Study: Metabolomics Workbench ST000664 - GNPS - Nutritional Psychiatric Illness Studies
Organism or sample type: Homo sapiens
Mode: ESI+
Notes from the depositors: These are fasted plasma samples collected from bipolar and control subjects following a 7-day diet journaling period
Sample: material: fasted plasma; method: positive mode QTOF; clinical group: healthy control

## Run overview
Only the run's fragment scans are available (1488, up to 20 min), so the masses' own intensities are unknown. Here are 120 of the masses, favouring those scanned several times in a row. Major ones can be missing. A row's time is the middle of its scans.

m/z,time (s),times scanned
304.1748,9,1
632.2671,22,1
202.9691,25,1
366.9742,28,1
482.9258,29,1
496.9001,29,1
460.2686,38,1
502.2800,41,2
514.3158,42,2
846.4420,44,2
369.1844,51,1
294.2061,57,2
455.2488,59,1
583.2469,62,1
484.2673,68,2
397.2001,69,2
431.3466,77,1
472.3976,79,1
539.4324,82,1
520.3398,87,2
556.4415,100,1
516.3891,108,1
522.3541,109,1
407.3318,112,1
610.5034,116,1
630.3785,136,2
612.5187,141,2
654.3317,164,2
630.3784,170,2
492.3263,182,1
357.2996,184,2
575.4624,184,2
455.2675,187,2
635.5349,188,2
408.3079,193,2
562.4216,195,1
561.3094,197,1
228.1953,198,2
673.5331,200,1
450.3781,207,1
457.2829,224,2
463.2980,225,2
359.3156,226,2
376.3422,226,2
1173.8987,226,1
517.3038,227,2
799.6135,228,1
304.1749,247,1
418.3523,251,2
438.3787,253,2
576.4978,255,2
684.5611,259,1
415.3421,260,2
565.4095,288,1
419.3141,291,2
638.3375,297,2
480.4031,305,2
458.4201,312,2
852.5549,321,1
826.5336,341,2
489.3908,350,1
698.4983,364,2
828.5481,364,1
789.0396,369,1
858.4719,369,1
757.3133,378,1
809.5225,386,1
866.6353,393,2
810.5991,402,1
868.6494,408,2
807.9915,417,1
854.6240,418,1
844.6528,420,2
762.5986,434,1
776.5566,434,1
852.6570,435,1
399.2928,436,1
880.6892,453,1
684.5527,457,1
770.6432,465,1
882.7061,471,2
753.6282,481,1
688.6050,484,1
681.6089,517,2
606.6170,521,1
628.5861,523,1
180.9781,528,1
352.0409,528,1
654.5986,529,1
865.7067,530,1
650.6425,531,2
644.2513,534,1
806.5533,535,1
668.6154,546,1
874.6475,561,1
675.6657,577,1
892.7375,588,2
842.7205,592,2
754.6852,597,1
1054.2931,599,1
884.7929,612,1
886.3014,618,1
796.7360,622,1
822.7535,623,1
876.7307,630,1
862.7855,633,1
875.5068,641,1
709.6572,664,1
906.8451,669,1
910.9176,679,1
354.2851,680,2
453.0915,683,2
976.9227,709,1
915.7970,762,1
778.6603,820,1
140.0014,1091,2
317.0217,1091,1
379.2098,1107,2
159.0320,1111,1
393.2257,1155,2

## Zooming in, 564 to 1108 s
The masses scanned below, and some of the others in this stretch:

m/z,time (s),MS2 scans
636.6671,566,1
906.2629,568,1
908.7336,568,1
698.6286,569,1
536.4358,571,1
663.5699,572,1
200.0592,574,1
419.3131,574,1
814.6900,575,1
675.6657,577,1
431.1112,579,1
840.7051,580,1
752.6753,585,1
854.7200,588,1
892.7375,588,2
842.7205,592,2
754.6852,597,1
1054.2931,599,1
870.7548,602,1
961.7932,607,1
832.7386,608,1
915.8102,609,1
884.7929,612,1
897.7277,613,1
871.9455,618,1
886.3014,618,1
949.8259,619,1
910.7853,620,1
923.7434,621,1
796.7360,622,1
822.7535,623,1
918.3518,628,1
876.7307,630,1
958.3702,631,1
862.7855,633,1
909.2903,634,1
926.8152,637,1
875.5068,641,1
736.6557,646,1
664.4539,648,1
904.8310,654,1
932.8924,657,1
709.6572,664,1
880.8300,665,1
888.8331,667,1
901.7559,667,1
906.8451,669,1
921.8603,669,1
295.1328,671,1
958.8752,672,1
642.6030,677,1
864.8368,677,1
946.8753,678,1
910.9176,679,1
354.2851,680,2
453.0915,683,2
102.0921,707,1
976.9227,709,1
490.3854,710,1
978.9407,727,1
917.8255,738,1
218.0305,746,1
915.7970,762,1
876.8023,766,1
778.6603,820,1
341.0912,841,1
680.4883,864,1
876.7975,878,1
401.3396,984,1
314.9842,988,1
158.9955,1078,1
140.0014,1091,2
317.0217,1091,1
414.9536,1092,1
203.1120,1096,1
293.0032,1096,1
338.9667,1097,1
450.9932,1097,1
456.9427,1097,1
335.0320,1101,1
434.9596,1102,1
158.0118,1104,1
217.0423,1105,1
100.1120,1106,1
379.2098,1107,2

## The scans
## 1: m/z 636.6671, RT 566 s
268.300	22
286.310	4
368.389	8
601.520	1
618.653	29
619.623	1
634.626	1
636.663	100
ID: Tentatively N-[(2S,3R)-3-hydroxyoctadecan-2-yl]tetracosanamide, CCCCCCCCCCCCCCCCCCCCCCCC(=O)NC(C)C(O)CCCCCCCCCCCCCCC or a related isomer (C42H85NO2, [M+H]+).
Fragment ions:
- 636.663 = C42H86NO2+ (precursor)
- 618.653 = C42H84NO+ (H2O lost)
- 368.389 = C24H50NO+
- 286.310 = C18H40NO+
- 268.300 = C18H38N+

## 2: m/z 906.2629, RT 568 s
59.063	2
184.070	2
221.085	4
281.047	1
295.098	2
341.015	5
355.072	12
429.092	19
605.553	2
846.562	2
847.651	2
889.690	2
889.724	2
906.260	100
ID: Reads as siloxane background ion.

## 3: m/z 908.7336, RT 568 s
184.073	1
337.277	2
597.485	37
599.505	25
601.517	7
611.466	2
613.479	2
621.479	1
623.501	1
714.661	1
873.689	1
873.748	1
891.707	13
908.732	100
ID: Composition C57H98NO7+; not identified further. Likely class: Glycerolipids.
Fragment ions:
- 908.732 = C57H98NO7+ (precursor)
- 891.707 = C57H95O7+ (NH3 lost)
- 611.466 = C39H63O5+
- 601.517 = C39H69O4+
- 599.505 = C39H67O4+

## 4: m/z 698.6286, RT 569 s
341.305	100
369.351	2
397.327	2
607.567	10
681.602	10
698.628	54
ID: Composition C42H84NO6+; not identified further. Likely class: Glycerolipids.
Fragment ions:
- 698.628 = C42H84NO6+ (precursor)
- 681.602 = C42H81O6+ (NH3 lost)
- 607.567 = C39H75O4+ (C3H9NO2 lost)
- 341.305 = C21H41O3+

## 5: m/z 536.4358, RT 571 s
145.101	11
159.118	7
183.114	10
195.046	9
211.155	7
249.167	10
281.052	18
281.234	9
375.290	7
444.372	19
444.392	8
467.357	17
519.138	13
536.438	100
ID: Fragments with one fitting formula: 159.118 C12H15+, 145.101 C11H13+.

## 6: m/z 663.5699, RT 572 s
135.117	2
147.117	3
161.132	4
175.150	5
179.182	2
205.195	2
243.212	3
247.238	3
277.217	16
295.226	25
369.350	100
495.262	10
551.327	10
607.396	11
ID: Ion C45H75O3+, likely [M+H]+ of C45H74O3; structure open. Likely class: Steroids and steroid derivatives.
Fragment ions:
- 369.350 = C27H45+
- 295.226 = C18H31O3+
- 277.217 = C18H29O2+
- 161.132 = C12H17+

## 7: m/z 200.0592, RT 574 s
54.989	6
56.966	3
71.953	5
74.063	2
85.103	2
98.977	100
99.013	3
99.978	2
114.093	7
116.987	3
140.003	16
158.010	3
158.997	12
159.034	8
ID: Probably not a sample metabolite as such: calcium adduct ion, CaC7H14NO3+.

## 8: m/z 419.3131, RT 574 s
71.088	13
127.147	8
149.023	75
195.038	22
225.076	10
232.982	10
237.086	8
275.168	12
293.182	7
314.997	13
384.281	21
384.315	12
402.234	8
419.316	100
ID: Ion formula probably C26H43O4+.

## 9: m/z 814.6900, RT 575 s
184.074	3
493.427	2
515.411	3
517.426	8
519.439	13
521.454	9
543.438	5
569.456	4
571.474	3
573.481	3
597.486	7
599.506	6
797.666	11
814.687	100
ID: Precursor ion composition C51H92NO6+; no structure assigned.
Fragment ions:
- 814.687 = C51H92NO6+ (precursor)
- 797.666 = C51H89O6+ (NH3 lost)
- 599.506 = C39H67O4+
- 597.486 = C39H65O4+
- 573.481 = C36H63NO4+•
- 571.474 = C37H63O4+
- 569.456 = C37H61O4+
- 519.439 = C33H59O4+
- 517.426 = C33H57O4+
- 515.411 = C33H55O4+
- 493.427 = C31H57O4+

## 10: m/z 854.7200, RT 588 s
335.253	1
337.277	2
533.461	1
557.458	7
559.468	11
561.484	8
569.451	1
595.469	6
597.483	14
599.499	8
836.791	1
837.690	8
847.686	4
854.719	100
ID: Formula only (level 4): ion C54H96NO6+; adduct uncertain.
Fragment ions:
- 854.719 = C54H96NO6+ (precursor)
- 557.458 = C36H61O4+
- 337.277 = C24H35N+•

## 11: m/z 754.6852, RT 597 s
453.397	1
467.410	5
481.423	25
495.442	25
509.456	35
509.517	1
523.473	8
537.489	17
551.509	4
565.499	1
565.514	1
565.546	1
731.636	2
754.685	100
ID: C46H88O6, seen as [M+NH4]+: TG 43:0.
Fragment ions:
- 754.685 = C46H92NO6+ (precursor)
- 537.489 = C34H65O4+
- 523.473 = C33H63O4+
- 509.456 = C32H61O4+
- 495.442 = C31H59O4+
- 467.410 = C29H55O4+

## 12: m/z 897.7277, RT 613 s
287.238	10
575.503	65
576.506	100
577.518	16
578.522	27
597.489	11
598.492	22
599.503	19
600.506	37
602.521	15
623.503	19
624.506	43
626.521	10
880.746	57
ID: Ion formula probably C55H102KO6+.
Fragment ions:
- 623.503 = C36H72KO5+
- 602.521 = C41H71K+•
- 599.503 = C39H67O4+
- 597.489 = C34H70KO5+
- 578.522 = C39H71K+•
- 577.518 = C37H69O4+
- 576.506 = C39H69K+•
- 575.503 = C37H67O4+
- 287.238 = C20H31O+

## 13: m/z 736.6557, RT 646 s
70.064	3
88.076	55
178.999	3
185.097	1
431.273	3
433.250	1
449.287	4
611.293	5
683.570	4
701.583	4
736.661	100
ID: Fragments with one fitting formula: 88.076 C4H10NO+. Formula candidates: C49H86NO3+ 0.10.

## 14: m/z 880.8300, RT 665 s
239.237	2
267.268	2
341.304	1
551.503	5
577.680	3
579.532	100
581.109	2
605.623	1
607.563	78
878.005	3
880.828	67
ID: triacylglycerol; TG 52:0; C55H106O6; [M+NH4]+.
Fragment ions:
- 880.828 = C55H110NO6+ (precursor)
- 551.503 = C35H67O4+

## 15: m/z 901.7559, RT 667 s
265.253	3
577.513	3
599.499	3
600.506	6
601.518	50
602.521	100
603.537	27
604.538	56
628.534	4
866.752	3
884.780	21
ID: Elutes with scan 14, and the two masses fit one molecule, C55H106O6, as [M+NH4]+ there and [M+K]+ here. So this ion is probably C55H106KO6+.

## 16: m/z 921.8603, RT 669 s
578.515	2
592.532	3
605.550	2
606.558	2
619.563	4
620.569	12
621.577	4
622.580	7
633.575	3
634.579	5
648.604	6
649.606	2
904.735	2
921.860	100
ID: Composition C57H113N2O6+; not identified further. This ion alone may not settle the call.
Fragment ions:
- 921.860 = C57H113N2O6+ (precursor)
- 634.579 = C40H76NO4+
- 633.575 = C40H75NO4+•
- 622.580 = C39H76NO4+
- 619.563 = C35H75N2O6+
- 592.532 = C37H70NO4+
- 578.515 = C36H68NO4+

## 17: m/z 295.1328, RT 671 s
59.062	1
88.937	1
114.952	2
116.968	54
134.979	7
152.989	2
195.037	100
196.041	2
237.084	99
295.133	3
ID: Ion formula probably C19H19O3+. This ion alone may not settle the call. Much of the strong signal is not assigned to this ion.

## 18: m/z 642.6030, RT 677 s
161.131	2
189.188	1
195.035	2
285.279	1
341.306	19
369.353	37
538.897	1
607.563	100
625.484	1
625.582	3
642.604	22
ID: Ion formula probably C39H80NO5+. This scan alone may not settle the call.

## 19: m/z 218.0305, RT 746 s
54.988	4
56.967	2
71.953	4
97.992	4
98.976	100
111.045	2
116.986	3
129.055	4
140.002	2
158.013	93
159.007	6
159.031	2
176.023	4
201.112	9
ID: Probably not a sample metabolite as such: calcium adduct ion, CaC6H12NO5+.

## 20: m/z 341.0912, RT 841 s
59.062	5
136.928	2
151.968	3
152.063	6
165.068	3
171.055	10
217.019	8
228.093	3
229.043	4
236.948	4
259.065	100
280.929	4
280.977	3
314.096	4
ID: Formula candidates: C13H17N4O5S+ 0.13.

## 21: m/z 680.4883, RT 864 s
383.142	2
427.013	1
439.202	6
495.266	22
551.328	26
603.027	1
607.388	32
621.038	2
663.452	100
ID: Formula candidates: C42H66NO6+ 0.17.

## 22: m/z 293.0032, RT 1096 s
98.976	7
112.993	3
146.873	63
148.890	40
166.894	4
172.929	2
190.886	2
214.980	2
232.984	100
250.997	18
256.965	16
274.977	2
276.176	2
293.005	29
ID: Reads as inorganic or metal-containing ion.

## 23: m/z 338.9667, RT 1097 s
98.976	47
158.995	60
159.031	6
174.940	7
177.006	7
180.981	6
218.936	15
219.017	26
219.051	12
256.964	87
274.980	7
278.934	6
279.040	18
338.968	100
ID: Reads as inorganic or metal-containing ion. This scan alone may not settle the call.

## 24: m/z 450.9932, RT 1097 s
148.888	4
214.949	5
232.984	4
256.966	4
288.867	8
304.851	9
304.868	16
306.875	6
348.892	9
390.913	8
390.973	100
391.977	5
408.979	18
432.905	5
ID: Reads as inorganic or metal-containing ion. This scan alone may not settle the call.

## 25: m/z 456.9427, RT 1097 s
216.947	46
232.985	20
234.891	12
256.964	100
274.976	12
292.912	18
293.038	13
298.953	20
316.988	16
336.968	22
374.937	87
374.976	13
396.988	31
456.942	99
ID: Reads as inorganic or metal-containing ion.

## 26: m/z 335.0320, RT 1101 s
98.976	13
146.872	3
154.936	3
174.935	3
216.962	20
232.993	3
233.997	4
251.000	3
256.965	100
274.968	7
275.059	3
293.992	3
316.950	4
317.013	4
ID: Reads as inorganic or metal-containing ion. This scan alone may not settle the call.

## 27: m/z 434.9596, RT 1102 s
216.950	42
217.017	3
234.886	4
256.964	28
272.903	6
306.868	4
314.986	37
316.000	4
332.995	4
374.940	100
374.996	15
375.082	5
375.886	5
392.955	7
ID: Reads as inorganic or metal-containing ion.

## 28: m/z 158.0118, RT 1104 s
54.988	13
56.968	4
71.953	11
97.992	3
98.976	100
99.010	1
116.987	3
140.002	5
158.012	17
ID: Reads as inorganic or metal-containing ion.

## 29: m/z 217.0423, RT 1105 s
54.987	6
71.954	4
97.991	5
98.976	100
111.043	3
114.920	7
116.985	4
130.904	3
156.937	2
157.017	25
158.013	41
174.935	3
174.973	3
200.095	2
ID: Probably not a sample metabolite as such: iron adduct ion, FeC10H13N2+.

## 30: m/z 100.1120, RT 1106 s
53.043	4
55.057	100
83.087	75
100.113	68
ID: Composition C6H14N+; not identified further.

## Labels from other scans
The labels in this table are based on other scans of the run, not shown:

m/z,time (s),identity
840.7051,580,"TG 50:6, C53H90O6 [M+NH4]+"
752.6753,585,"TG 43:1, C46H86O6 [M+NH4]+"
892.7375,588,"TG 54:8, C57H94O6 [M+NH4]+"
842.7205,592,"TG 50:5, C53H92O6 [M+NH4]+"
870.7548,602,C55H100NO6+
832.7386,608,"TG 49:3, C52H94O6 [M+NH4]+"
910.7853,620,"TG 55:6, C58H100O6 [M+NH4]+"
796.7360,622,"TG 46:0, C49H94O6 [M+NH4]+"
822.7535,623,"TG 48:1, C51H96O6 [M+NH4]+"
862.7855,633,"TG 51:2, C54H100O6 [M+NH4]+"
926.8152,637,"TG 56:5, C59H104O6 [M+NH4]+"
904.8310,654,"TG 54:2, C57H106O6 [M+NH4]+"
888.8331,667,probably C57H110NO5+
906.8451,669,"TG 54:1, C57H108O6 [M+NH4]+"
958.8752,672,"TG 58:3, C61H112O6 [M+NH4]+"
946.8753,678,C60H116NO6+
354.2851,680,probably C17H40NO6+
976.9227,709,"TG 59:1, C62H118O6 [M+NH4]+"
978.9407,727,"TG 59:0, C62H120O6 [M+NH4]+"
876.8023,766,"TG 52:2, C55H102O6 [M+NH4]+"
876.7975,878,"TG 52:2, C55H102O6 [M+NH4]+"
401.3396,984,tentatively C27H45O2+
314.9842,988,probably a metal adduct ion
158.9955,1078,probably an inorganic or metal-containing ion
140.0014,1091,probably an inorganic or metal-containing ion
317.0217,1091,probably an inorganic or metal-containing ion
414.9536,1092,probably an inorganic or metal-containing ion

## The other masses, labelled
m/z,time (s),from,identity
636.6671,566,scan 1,"tentatively N-[(2S,3R)-3-hydroxyoctadecan-2-yl]tetracosanamide or an isomer, C42H85NO2 [M+H]+"
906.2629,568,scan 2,probably a siloxane background ion
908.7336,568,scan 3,C57H98NO7+
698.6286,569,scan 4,C42H84NO6+
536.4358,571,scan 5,unknown
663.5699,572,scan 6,probably C45H74O3 [M+H]+
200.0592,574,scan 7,probably a calcium adduct ion
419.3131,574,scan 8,tentatively C26H43O4+
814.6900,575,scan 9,C51H92NO6+
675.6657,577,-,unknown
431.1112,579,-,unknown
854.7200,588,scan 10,C54H96NO6+
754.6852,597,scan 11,"putatively TG 43:0, C46H88O6 [M+NH4]+"
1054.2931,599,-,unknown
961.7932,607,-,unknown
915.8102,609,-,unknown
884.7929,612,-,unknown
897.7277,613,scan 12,tentatively C55H102KO6+
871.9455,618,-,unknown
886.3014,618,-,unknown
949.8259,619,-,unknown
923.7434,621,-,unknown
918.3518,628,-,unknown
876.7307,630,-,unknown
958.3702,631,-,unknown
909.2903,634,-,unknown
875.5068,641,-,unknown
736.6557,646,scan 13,unknown
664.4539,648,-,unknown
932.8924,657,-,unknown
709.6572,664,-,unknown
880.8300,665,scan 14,"TG 52:0, C55H106O6 [M+NH4]+"
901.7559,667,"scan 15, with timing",probably [M+K]+ of the molecule that gives 880.8300 (TG 52:0)
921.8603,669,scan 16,probably C57H113N2O6+
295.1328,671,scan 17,tentatively C19H19O3+ (the spectrum may be mixed)
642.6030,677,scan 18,tentatively C39H80NO5+
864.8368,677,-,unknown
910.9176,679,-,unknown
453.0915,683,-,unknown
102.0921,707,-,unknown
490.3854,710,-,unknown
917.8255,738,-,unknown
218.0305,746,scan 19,probably a calcium adduct ion
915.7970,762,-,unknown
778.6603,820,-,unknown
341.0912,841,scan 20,unknown
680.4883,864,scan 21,unknown
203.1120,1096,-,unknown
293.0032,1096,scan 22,probably an inorganic or metal-containing ion
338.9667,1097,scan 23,probably an inorganic or metal-containing ion
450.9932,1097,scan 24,probably an inorganic or metal-containing ion
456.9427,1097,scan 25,probably an inorganic or metal-containing ion
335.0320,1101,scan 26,probably an inorganic or metal-containing ion
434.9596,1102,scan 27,probably an inorganic or metal-containing ion
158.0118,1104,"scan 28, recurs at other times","probably an inorganic or metal-containing ion (perhaps background, or a peak's tail)"
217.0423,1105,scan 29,probably an iron adduct ion
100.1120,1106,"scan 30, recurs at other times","probably C6H14N+ (perhaps background, or a peak's tail)"
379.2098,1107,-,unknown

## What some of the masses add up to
- At 665 s, 2 masses probably come from one molecule, TG 52:0 (C55H106O6): 880.8300 [M+NH4]+ and 901.7559 [M+K]+.